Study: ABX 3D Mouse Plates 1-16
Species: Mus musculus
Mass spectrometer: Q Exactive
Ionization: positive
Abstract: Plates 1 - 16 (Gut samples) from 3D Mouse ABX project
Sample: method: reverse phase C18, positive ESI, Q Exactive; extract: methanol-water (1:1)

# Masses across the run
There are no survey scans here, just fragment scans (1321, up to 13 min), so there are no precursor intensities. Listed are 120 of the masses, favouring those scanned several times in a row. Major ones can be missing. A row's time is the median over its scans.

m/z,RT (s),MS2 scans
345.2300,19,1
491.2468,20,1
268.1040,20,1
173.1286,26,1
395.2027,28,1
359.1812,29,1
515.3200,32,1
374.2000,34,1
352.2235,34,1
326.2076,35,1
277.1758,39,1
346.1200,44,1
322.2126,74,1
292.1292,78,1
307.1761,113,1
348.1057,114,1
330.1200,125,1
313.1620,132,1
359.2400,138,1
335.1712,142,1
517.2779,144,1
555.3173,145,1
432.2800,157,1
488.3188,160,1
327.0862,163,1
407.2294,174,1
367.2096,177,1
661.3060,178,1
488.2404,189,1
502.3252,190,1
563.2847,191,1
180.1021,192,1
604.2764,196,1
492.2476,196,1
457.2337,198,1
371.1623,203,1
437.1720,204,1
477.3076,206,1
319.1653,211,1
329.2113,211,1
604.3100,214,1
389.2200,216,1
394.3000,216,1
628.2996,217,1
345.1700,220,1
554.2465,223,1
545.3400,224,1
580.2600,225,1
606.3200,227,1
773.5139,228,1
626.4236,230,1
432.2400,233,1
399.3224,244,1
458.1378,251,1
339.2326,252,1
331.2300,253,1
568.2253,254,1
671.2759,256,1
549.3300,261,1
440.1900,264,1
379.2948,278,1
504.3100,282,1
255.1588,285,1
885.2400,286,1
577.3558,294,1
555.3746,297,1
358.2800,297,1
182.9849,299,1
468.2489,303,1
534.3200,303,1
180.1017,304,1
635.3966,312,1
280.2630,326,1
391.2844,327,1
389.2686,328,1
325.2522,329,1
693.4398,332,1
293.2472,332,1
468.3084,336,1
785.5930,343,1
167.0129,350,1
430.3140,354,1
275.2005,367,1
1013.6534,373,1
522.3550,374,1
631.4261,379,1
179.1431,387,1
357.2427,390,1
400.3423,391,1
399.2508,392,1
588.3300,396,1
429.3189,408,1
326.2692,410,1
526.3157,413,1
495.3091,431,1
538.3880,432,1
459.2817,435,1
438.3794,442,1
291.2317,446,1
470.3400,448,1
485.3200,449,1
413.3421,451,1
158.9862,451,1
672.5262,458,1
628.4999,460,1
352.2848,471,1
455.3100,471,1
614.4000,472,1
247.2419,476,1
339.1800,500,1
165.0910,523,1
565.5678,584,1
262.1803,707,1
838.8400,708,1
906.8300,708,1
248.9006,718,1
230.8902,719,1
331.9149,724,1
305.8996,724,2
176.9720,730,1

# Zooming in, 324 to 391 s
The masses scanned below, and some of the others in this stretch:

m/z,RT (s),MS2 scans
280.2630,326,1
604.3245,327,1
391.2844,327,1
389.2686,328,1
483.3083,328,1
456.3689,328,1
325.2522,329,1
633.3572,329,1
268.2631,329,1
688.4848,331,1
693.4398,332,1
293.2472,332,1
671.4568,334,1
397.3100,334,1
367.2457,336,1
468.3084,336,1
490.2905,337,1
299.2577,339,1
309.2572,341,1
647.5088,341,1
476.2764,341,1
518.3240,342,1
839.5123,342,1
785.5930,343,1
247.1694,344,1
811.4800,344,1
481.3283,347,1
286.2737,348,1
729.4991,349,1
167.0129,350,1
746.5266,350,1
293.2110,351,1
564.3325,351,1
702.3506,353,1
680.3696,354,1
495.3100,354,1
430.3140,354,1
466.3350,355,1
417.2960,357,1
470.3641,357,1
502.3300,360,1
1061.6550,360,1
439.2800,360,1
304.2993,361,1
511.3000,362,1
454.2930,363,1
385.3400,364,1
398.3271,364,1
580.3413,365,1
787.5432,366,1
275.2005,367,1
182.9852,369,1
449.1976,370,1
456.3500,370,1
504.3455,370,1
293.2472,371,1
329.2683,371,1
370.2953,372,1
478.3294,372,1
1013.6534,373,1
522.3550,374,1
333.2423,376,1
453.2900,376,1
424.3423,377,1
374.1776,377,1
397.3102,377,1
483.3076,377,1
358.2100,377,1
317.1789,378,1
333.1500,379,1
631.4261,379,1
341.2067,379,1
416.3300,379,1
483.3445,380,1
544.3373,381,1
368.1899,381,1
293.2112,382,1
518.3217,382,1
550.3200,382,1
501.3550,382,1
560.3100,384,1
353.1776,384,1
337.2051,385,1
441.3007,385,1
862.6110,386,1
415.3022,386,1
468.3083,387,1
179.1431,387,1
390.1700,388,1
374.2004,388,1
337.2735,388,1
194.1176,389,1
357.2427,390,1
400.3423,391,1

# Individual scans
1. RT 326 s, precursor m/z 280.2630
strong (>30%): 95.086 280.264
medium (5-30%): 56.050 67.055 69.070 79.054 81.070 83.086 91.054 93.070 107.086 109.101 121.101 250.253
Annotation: Composition C18H34NO+; not identified further.
Peak formulas, by exact mass: m/z 280.264 C18H34NO+ (precursor) | m/z 250.253 C17H32N+ (CH2O lost) | m/z 121.101 C9H13+ | m/z 109.101 C8H13+ | m/z 107.086 C8H11+ | m/z 95.086 C7H11+ | m/z 93.070 C7H9+ | m/z 91.054 C7H7+ | m/z 83.086 C6H11+ | m/z 81.070 C6H9+ | m/z 79.054 C6H7+ | m/z 69.070 C5H9+ | m/z 67.055 C5H7+ | m/z 56.050 C3H6N+

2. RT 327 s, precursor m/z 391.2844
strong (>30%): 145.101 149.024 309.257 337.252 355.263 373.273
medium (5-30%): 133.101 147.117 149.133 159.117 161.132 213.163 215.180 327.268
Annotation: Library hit: 12-Ketolithocholic acid; C24H38O4; [M+H]+; CC(CCC(=O)O)C1CCC2C3CCC4CC(O)CCC4(C)C3CC(=O)C12C. No standard was run, so an isomer is possible. Compound class: Steroids and steroid derivatives.
Peak formulas, by exact mass: m/z 373.273 C24H37O3+ (H2O lost) | m/z 355.263 C24H35O2+ (2 H2O lost) | m/z 337.252 C24H33O+ (3 H2O lost) | m/z 327.268 C23H35O+ (CH2O2 + H2O lost) | m/z 309.257 C23H33+ | m/z 215.180 C16H23+ | m/z 213.163 C16H21+ | m/z 161.132 C12H17+ | m/z 159.117 C12H15+ | m/z 149.133 C11H17+ | m/z 147.117 C11H15+ | m/z 145.101 C11H13+ | m/z 133.101 C10H13+

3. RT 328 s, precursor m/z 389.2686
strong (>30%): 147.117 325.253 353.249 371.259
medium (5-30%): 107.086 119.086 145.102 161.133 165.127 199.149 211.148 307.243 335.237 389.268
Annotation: Composition C24H37O4+; not identified further. Likely class: Steroids and steroid derivatives.
Peak formulas, by exact mass: m/z 389.268 C24H37O4+ (precursor) | m/z 371.259 C24H35O3+ (H2O lost) | m/z 353.249 C24H33O2+ (2 H2O lost) | m/z 335.237 C24H31O+ (3 H2O lost) | m/z 325.253 C23H33O+ (CH2O2 + H2O lost) | m/z 307.243 C23H31+ | m/z 211.148 C16H19+ | m/z 199.149 C15H19+ | m/z 165.127 C11H17O+ | m/z 161.133 C12H17+ | m/z 147.117 C11H15+ | m/z 145.102 C11H13+ | m/z 119.086 C9H11+ | m/z 107.086 C8H11+

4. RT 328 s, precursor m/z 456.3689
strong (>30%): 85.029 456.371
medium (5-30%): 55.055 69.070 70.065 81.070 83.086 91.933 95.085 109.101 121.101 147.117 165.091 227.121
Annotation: acylcarnitine; CAR 19:1;O; C26H49NO5; [M+H]+.
Peak formulas, by exact mass: m/z 456.371 C26H50NO5+ (precursor) | m/z 165.091 C10H13O2+ | m/z 147.117 C11H15+ | m/z 121.101 C9H13+ | m/z 109.101 C8H13+ | m/z 95.085 C7H11+ | m/z 85.029 C4H5O2+ | m/z 83.086 C6H11+ | m/z 81.070 C6H9+ | m/z 70.065 C4H8N+ | m/z 69.070 C5H9+ | m/z 55.055 C4H7+

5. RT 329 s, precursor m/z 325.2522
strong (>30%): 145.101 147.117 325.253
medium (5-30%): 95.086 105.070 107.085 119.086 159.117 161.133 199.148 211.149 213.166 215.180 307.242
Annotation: Composition C23H33O+; not identified further.
Peak formulas, by exact mass: m/z 325.253 C23H33O+ (precursor) | m/z 307.242 C23H31+ (H2O lost) | m/z 215.180 C16H23+ | m/z 211.149 C16H19+ | m/z 199.148 C15H19+ | m/z 161.133 C12H17+ | m/z 159.117 C12H15+ | m/z 147.117 C11H15+ | m/z 145.101 C11H13+ | m/z 119.086 C9H11+ | m/z 107.085 C8H11+ | m/z 105.070 C8H9+ | m/z 95.086 C7H11+

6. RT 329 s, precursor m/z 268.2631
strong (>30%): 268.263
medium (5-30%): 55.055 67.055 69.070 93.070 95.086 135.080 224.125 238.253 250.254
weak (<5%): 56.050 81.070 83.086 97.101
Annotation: Composition C17H34NO+; not identified further.
Peak formulas, by exact mass: m/z 268.263 C17H34NO+ (precursor) | m/z 250.254 C17H32N+ (H2O lost) | m/z 238.253 C16H32N+ (CH2O lost) | m/z 97.101 C7H13+ | m/z 95.086 C7H11+ | m/z 93.070 C7H9+ | m/z 83.086 C6H11+ | m/z 81.070 C6H9+ | m/z 69.070 C5H9+ | m/z 67.055 C5H7+ | m/z 56.050 C3H6N+ | m/z 55.055 C4H7+

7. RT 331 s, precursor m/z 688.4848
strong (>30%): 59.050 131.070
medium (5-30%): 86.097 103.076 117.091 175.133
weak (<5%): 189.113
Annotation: Likely formula C33H66O13 ([M+NH4]+, ion C33H70NO13+). Likely class: Organooxygen compounds.
Peak formulas, by exact mass: m/z 189.113 C9H17O4+ | m/z 175.133 C9H19O3+ | m/z 131.070 C6H11O3+ | m/z 117.091 C6H13O2+ | m/z 103.076 C5H11O2+ | m/z 59.050 C3H7O+
Chance of each structure for C33H66O13 [M+NH4]+: CC(O)COC(C)COC(C)COC(C)COC(C)COC(C)COC(C)COC(C)COC(C)COC(C)COC(C)C(=O)O (in silico), p=0.10 | CC(O)COC(C)COC(C)COC(C)COC(C)COC(C)COC(C)COC(C)COC(C)COC(C)COCCC(=O)O, p=0.08 | not listed, p=0.82

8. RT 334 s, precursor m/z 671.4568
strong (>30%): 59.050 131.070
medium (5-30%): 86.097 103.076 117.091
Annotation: Comes out with scan 7, and together they fit one molecule, C33H66O13, as [M+NH4]+ there and [M+H]+ here. The ion is then C33H67O13+.
Peak formulas, by exact mass: m/z 131.070 C6H11O3+ | m/z 117.091 C6H13O2+ | m/z 103.076 C5H11O2+ | m/z 59.050 C3H7O+

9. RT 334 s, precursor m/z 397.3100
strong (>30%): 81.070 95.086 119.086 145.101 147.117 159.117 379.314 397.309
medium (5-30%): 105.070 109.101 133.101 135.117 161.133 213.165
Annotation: Composition C27H41O2+; not identified further. Likely class: Steroids and steroid derivatives.
Peak formulas, by exact mass: m/z 397.309 C27H41O2+ (precursor) | m/z 213.165 C16H21+ | m/z 161.133 C12H17+ | m/z 159.117 C12H15+ | m/z 147.117 C11H15+ | m/z 145.101 C11H13+ | m/z 135.117 C10H15+ | m/z 133.101 C10H13+ | m/z 119.086 C9H11+ | m/z 109.101 C8H13+ | m/z 105.070 C8H9+ | m/z 95.086 C7H11+ | m/z 81.070 C6H9+

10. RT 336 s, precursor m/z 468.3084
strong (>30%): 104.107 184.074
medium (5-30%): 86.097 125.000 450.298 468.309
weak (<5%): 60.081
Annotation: LPC 14:0, C22H46NO7P, [M+H]+; lysophosphatidylcholine by its class-specific fragments.
Peak formulas, by exact mass: m/z 468.309 C22H47NO7P+ (precursor) | m/z 450.298 C22H45NO6P+ (H2O lost) | m/z 184.074 C5H15NO4P+ | m/z 125.000 C2H6O4P+ | m/z 104.107 C5H14NO+ | m/z 86.097 C5H12N+ | m/z 60.081 C3H10N+

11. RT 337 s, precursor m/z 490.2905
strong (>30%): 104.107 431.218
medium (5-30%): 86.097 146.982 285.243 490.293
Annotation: Appears at about the same time as scan 10, and together they fit one molecule, C22H46NO7P, as [M+H]+ there and [M+Na]+ here. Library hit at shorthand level: LPC 14:0 | C22H46NO7P | [M+Na]+. Class: lysophosphatidylcholine.
Peak formulas, by exact mass: m/z 490.293 C22H46NNaO7P+ (precursor) | m/z 431.218 C19H37NaO7P+ (C3H9N lost) | m/z 285.243 C17H33O3+ | m/z 146.982 C2H5NaO4P+ | m/z 104.107 C5H14NO+ | m/z 86.097 C5H12N+

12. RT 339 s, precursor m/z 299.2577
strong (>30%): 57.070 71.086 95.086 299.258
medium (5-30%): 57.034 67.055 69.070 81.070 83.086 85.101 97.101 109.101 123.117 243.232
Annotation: Composition C18H35O3+; not identified further. Likely class: Glycerolipids.
Peak formulas, by exact mass: m/z 299.258 C18H35O3+ (precursor) | m/z 243.232 C15H31O2+ (C3H4O lost) | m/z 123.117 C9H15+ | m/z 109.101 C8H13+ | m/z 97.101 C7H13+ | m/z 95.086 C7H11+ | m/z 85.101 C6H13+ | m/z 83.086 C6H11+ | m/z 81.070 C6H9+ | m/z 71.086 C5H11+ | m/z 69.070 C5H9+ | m/z 67.055 C5H7+ | m/z 57.070 C4H9+ | m/z 57.034 C3H5O+

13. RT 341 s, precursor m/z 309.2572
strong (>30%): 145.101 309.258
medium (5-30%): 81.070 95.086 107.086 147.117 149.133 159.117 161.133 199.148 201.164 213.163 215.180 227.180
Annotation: Composition C23H33+; not identified further. May be an in-source fragment.
Peak formulas, by exact mass: m/z 309.258 C23H33+ (precursor) | m/z 227.180 C17H23+ (C6H10 lost) | m/z 215.180 C16H23+ (C7H10 lost) | m/z 213.163 C16H21+ (C7H12 lost) | m/z 201.164 C15H21+ | m/z 199.148 C15H19+ | m/z 161.133 C12H17+ | m/z 159.117 C12H15+ | m/z 149.133 C11H17+ | m/z 147.117 C11H15+ | m/z 145.101 C11H13+ | m/z 107.086 C8H11+ | m/z 95.086 C7H11+ | m/z 81.070 C6H9+

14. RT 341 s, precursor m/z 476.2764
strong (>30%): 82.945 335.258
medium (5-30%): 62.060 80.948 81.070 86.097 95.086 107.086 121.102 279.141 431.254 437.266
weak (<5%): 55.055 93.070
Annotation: lysophosphatidylethanolamine; LPE 18:3; C23H42NO7P; [M+H]+.
Peak formulas, by exact mass: m/z 437.266 C21H42O7P+ (C2HN lost) | m/z 335.258 C21H35O3+ | m/z 121.102 C9H13+ | m/z 107.086 C8H11+ | m/z 95.086 C7H11+ | m/z 93.070 C7H9+ | m/z 81.070 C6H9+ | m/z 62.060 C2H8NO+ | m/z 55.055 C4H7+

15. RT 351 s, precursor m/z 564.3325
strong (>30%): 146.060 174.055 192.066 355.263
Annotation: Likely formula C34H45NO6 ([M+H]+, ion C34H46NO6+). Likely class: Steroids and steroid derivatives.
Peak formulas, by exact mass: m/z 355.263 C24H35O2+ | m/z 192.066 C10H10NO3+ | m/z 174.055 C10H8NO2+ | m/z 146.060 C9H8NO+
Chance of each structure for C34H45NO6 [M+H]+: CC(CCC(=O)O)C1CCC2C3C(=O)CC4CC(OC(=O)CC5C(=O)Nc6ccccc65)CCC4(C)C3CCC12C (in silico), p=0.14 | CC(CCC(=O)O)C1CCC2C3CCC4CC(OC(=O)CC5C(=O)Nc6ccccc65)CCC4(C)C3CC(=O)C12C (in silico), p=0.05 | not listed, p=0.81

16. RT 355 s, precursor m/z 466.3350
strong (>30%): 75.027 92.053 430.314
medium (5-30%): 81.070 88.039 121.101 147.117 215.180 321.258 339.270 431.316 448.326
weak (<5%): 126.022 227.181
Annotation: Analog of Met-CDCA (CSCCC(NC(=O)CCC(C)C1CCC2C3C(O)CC4CC(O)CCC4(C)C3CCC12C)C(=O)O); mass difference -58.0055, -C2H2O2. Formula C27H47NO3S, [M+H]+. The link is tentative.
Peak formulas, by exact mass: m/z 448.326 C27H46NO2S+ (H2O lost) | m/z 430.314 C27H44NOS+ (2 H2O lost) | m/z 339.270 C24H35O+ | m/z 321.258 C24H33+ | m/z 227.181 C17H23+ | m/z 215.180 C16H23+ | m/z 147.117 C11H15+ | m/z 121.101 C9H13+ | m/z 92.053 C3H10NS+ | m/z 81.070 C6H9+ | m/z 75.027 C3H7S+

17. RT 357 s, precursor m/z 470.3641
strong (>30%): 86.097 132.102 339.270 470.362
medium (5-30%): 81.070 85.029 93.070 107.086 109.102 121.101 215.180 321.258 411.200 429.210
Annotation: Composition C30H48NO3+; not identified further. Likely class: Steroids and steroid derivatives.
Peak formulas, by exact mass: m/z 470.362 C30H48NO3+ (precursor) | m/z 339.270 C24H35O+ | m/z 321.258 C24H33+ | m/z 215.180 C16H23+ | m/z 132.102 C6H14NO2+ | m/z 121.101 C9H13+ | m/z 109.102 C8H13+ | m/z 107.086 C8H11+ | m/z 93.070 C7H9+ | m/z 86.097 C5H12N+ | m/z 85.029 C4H5O2+ | m/z 81.070 C6H9+

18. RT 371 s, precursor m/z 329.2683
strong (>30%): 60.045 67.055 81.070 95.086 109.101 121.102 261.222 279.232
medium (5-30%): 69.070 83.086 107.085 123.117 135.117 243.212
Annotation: Likely formula C19H36O4 ([M+H]+, ion C19H37O4+).
Peak formulas, by exact mass: m/z 279.232 C18H31O2+ | m/z 261.222 C18H29O+ | m/z 243.212 C18H27+ | m/z 135.117 C10H15+ | m/z 123.117 C9H15+ | m/z 121.102 C9H13+ | m/z 109.101 C8H13+ | m/z 107.085 C8H11+ | m/z 95.086 C7H11+ | m/z 83.086 C6H11+ | m/z 81.070 C6H9+ | m/z 69.070 C5H9+ | m/z 67.055 C5H7+

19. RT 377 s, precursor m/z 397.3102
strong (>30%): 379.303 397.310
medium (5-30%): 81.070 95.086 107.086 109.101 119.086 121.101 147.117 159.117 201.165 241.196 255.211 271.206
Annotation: Composition C27H41O2+; not identified further.
Peak formulas, by exact mass: m/z 397.310 C27H41O2+ (precursor) | m/z 271.206 C19H27O+ | m/z 255.211 C19H27+ | m/z 241.196 C18H25+ | m/z 201.165 C15H21+ | m/z 159.117 C12H15+ | m/z 147.117 C11H15+ | m/z 121.101 C9H13+ | m/z 119.086 C9H11+ | m/z 109.101 C8H13+ | m/z 107.086 C8H11+ | m/z 95.086 C7H11+ | m/z 81.070 C6H9+

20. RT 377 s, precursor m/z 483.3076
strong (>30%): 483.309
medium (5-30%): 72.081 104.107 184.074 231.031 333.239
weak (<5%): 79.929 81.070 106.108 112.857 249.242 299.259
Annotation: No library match. Formula: undetermined. By mass alone: 104.107 C5H14NO+, 81.070 C6H9+, 72.081 C4H10N+.

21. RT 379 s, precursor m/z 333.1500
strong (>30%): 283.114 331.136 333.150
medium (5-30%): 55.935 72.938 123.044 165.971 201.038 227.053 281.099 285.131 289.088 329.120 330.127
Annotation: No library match. Formula: undetermined. By mass alone: 123.044 C7H7O2+.

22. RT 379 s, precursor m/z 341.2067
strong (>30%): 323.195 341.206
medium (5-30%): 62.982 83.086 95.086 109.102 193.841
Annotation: Tentative composition C17H29N2O5+. The call may need more than this one scan.

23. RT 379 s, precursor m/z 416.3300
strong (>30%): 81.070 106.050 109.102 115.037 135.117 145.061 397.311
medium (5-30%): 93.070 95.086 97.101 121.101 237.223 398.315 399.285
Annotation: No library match. Formula: undetermined. By mass alone: 145.061 C5H9N2O3+, 135.117 C10H15+, 121.101 C9H13+, 109.102 C8H13+, 106.050 C3H8NO3+, 97.101 C7H13+, 95.086 C7H11+, 93.070 C7H9+, 81.070 C6H9+.

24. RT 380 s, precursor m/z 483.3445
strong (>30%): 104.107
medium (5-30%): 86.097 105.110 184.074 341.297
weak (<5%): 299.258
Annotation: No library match. Formula: undetermined. By mass alone: 104.107 C5H14NO+, 86.097 C5H12N+.

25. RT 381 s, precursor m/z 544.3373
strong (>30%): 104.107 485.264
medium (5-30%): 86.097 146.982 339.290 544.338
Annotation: [M+Na]+ of LPC 18:1, C26H52NO7P; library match, given at the level the spectrum supports. (lysophosphatidylcholine).
Peak formulas, by exact mass: m/z 544.338 C26H52NNaO7P+ (precursor) | m/z 485.264 C23H43NaO7P+ (C3H9N lost) | m/z 339.290 C21H39O3+ | m/z 146.982 C2H5NaO4P+ | m/z 104.107 C5H14NO+ | m/z 86.097 C5H12N+

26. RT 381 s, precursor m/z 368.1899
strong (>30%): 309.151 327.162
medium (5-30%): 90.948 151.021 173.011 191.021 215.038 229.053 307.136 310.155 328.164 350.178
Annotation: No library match. Tentative formulas, best first: C19H30NO4S+ 0.71. If right, neutral C19H29NO4S, [M+H]+. If C19H30NO4S+: fragments: 350.178 C19H28NO3S+, 327.162 C17H27O4S+, 309.151 C17H25O3S+, 307.136 C17H23O3S+, 229.053 C10H13O4S+, 215.038 C9H11O4S+, 151.021 C8H7OS+.

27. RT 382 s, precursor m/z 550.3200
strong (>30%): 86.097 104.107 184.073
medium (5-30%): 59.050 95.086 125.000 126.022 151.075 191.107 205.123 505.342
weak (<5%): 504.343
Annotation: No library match. Tentative formulas, best first: C30H48NO6S+ 0.16. By mass alone: 104.107 C5H14NO+, 95.086 C7H11+, 86.097 C5H12N+, 59.050 C3H7O+.

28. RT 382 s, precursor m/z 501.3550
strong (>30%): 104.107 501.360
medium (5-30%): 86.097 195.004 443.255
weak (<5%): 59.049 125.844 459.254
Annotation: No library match. Formula: undetermined. By mass alone: 104.107 C5H14NO+, 86.097 C5H12N+, 59.049 C3H7O+.

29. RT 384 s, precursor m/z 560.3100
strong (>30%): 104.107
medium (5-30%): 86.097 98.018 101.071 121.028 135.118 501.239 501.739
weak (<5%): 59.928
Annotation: Comes out with scan 25, and together they fit one molecule, C26H52NO7P, as [M+Na]+ there and [M+K]+ here. Likely the lipid LPC 18:1 (C26H52NO7P, [M+K]+).
Peak formulas, by exact mass: m/z 501.239 C23H43KO7P+ (C3H9N lost) | m/z 135.118 C10H15+ | m/z 121.028 C7H5O2+ | m/z 104.107 C5H14NO+ | m/z 86.097 C5H12N+

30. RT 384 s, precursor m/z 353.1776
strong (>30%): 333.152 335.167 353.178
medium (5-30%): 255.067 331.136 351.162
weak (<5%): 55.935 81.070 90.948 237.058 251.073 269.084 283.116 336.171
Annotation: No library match. Tentative formulas, best first: C20H22FN4O+ 0.83; C19H29O4S+ 0.16. If right, neutral C20H21FN4O, [M+H]+. If C20H22FN4O+: assigned ions: 335.167 C20H20FN4+, 269.084 C14H10FN4O+, 251.073 C14H8FN4+, 237.058 C13H6FN4+, 81.070 C6H9+. Mass differences fit H2O to 335.167.

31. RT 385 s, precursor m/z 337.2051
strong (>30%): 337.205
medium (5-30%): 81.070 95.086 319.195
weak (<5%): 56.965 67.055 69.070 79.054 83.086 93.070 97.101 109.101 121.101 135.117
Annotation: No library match. Tentative formulas, best first: C17H29N4OS+ 0.23; C19H30ClN2O+ 0.13. Mass differences fit H2O to 319.195. By mass alone: 135.117 C10H15+, 121.101 C9H13+, 109.101 C8H13+, 97.101 C7H13+, 95.086 C7H11+, 93.070 C7H9+, 83.086 C6H11+, 81.070 C6H9+, 69.070 C5H9+, 67.055 C5H7+.

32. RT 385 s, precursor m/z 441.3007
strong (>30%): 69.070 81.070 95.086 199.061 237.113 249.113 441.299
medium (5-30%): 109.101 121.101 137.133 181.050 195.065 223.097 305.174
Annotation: Likely formula C28H40O4 ([M+H]+, ion C28H41O4+).
Peak formulas, by exact mass: m/z 441.299 C28H41O4+ (precursor) | m/z 305.174 C18H25O4+ | m/z 249.113 C14H17O4+ | m/z 237.113 C13H17O4+ | m/z 223.097 C12H15O4+ | m/z 195.065 C10H11O4+ | m/z 181.050 C9H9O4+ | m/z 137.133 C10H17+ | m/z 121.101 C9H13+ | m/z 109.101 C8H13+ | m/z 95.086 C7H11+ | m/z 81.070 C6H9+ | m/z 69.070 C5H9+
Chance of each structure for C28H40O4 [M+H]+: CC(C)=CCCC(C)=CCC1(CC=C(C)C)C(=O)C(CC=C(C)C)=C(O)C(C(=O)O)=C1C, p=0.05 | CC(=O)C1=C(O)C2(CC=C(C)C)CC(CC=C(C)C)C(C)(C)C(CC=C(C)C)(C1=O)C2=O, p=0.04 | CC(C)=CCC(=O)C1=C(O)C2(C)CC(CC=C(C)C)C(C)(C)C(CC=C(C)C)(C1=O)C2=O, p=0.04 | CC(=O)c1c(O)cc(OCC=C(C)CCC=C(C)C)c(CC=C(C)CCC=C(C)C)c1O, p=0.03 | not listed, p=0.84

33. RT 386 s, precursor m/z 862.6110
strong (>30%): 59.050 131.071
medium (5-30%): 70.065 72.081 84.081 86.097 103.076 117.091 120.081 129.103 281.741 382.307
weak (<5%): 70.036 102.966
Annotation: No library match. Formula: undetermined. By mass alone: 131.071 C6H11O3+, 129.103 C6H13N2O+, 120.081 C8H10N+, 117.091 C6H13O2+, 103.076 C5H11O2+, 86.097 C5H12N+, 84.081 C5H10N+, 72.081 C4H10N+, 70.065 C4H8N+, 59.050 C3H7O+.

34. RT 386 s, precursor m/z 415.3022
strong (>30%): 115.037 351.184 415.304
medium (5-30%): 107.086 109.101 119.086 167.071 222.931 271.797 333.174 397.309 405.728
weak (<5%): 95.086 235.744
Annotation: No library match. Formula: undetermined. By mass alone: 119.086 C9H11+, 109.101 C8H13+, 107.086 C8H11+, 95.086 C7H11+.

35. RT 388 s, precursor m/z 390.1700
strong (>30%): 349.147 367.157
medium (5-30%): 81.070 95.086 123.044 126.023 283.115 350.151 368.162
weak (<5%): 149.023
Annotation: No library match. Formula: undetermined. By mass alone: 123.044 C7H7O2+, 95.086 C7H11+, 81.070 C6H9+.

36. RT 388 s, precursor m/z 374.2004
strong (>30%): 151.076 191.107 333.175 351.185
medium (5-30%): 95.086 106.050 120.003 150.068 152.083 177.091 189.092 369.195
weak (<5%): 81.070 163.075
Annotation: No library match. Formula: undetermined. By mass alone: 106.050 C3H8NO3+, 95.086 C7H11+.

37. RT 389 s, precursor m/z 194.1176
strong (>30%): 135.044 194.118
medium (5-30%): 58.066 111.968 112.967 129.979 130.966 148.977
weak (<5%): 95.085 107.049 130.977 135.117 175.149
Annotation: Likely formula C11H16NO2 ([M]+, ion C11H16NO2+).
Peak formulas, by exact mass: m/z 194.118 C11H16NO2+ (precursor) | m/z 135.117 C10H15+ (CHNO2 lost) | m/z 135.044 C8H7O2+ (C3H9N lost) | m/z 107.049 C7H7O+ (C4H9NO lost) | m/z 95.085 C7H11+ (C4H5NO2 lost) | m/z 58.066 C3H8N+
Chance of each structure for C11H16NO2 [M]+: (4-carboxyphenyl)methyl-trimethylazanium, C[N+](C)(C)Cc1ccc(C(=O)O)cc1, p=0.51 | not listed, p=0.49

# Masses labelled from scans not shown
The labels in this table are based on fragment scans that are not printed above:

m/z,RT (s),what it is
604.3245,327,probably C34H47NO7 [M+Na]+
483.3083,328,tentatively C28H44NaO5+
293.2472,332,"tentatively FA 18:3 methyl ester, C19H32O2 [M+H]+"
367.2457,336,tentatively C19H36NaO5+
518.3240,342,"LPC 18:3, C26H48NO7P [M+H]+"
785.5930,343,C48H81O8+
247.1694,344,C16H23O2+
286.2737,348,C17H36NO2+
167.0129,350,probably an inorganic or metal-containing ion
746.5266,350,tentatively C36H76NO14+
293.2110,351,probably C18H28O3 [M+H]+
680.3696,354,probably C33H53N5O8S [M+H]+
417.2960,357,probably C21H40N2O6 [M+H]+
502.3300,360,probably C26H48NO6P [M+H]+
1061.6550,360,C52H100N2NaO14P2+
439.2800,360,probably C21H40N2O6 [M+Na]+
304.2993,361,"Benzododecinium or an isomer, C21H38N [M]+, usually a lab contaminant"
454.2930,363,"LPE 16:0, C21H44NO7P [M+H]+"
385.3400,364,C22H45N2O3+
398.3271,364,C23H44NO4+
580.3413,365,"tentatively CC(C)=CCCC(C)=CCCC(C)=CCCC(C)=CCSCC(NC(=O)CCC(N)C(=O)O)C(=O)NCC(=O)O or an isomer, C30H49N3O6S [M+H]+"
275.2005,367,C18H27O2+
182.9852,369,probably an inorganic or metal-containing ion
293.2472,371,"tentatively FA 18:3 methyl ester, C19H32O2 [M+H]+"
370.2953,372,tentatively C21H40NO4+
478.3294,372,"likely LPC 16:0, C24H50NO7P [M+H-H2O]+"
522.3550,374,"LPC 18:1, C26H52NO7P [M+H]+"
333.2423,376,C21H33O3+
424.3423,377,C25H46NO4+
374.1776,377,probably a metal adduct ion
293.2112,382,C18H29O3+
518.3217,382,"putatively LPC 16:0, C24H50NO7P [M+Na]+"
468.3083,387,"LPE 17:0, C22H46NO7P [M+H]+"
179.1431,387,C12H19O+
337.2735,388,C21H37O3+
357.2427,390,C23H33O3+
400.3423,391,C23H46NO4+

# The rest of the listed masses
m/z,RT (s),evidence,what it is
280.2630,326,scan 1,C18H34NO+
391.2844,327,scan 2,"putatively 12-Ketolithocholic acid, C24H38O4 [M+H]+"
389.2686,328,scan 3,C24H37O4+
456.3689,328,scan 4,"CAR 19:1;O, C26H49NO5 [M+H]+"
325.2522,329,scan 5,C23H33O+
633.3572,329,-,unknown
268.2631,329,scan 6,C17H34NO+
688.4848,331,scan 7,probably C33H66O13 [M+NH4]+
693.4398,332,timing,probably [M+Na]+ of the molecule that gives 688.4848 (C33H66O13)
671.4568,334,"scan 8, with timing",probably [M+H]+ of the molecule that gives 688.4848 (C33H66O13)
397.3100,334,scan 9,C27H41O2+
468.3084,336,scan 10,"LPC 14:0, C22H46NO7P [M+H]+"
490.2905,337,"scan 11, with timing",probably [M+Na]+ of the molecule that gives 468.3084 (LPC 14:0)
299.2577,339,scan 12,C18H35O3+
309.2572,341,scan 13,probably C23H33+
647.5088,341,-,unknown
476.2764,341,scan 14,"LPE 18:3, C23H42NO7P [M+H]+"
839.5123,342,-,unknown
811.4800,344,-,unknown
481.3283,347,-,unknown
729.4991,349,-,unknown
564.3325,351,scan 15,probably C34H45NO6 [M+H]+
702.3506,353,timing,probably [M+Na]+ of the molecule that gives 680.3696 (C33H53N5O8S)
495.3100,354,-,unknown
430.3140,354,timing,probably [M+H-2H2O]+ of the molecule that gives 466.3350 (C27H47NO3S)
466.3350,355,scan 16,probably C27H47NO3S [M+H]+
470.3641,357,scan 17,C30H48NO3+
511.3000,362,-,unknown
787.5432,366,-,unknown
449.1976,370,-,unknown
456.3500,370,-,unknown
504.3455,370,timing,probably [M+H-H2O]+ of the molecule that gives 522.3550 (LPC 18:1)
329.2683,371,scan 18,probably C19H36O4 [M+H]+
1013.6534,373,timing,probably [2M+Na]+ of the molecule that gives 478.3294 (likely LPC 16:0)
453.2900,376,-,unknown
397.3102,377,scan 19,C27H41O2+
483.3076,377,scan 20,unknown
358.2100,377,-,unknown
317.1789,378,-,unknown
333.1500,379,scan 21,unknown
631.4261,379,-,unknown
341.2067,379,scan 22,tentatively C17H29N2O5+
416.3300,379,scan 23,unknown
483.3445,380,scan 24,unknown
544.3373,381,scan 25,"putatively LPC 18:1, C26H52NO7P [M+Na]+"
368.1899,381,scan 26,unknown
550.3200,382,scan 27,unknown
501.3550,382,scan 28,unknown
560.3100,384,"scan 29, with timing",probably [M+K]+ of the molecule that gives 544.3373 (putatively LPC 18:1)
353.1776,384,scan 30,unknown
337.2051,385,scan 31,unknown
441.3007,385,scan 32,probably C28H40O4 [M+H]+
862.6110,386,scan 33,unknown
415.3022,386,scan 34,unknown
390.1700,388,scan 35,unknown
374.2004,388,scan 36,unknown
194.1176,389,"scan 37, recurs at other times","probably C11H16NO2 [M]+ (perhaps background, or a peak's tail)"

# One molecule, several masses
- At 331 s, 3 masses probably come from one molecule, C33H66O13: 688.4848 [M+NH4]+, 671.4568 [M+H]+ and 693.4398 [M+Na]+.
- At 336 s, 2 masses probably come from one molecule, LPC 14:0 (C22H46NO7P): 468.3084 [M+H]+ and 490.2905 [M+Na]+.
- At 354 s, 2 masses probably come from one molecule, C33H53N5O8S: 680.3696 [M+H]+ and 702.3506 [M+Na]+.
- At 355 s, 2 masses probably come from one molecule, C27H47NO3S: 466.3350 [M+H]+ and 430.3140 [M+H-2H2O]+.
- At 372 s, 2 masses probably come from one molecule, likely LPC 16:0 (C24H50NO7P): 478.3294 [M+H-H2O]+ and 1013.6534 [2M+Na]+.
- At 374 s, 2 masses probably come from one molecule, LPC 18:1 (C26H52NO7P): 522.3550 [M+H]+ and 504.3455 [M+H-H2O]+.
- At 381 s, 2 masses probably come from one molecule, putatively LPC 18:1 (C26H52NO7P): 544.3373 [M+Na]+ and 560.3100 [M+K]+.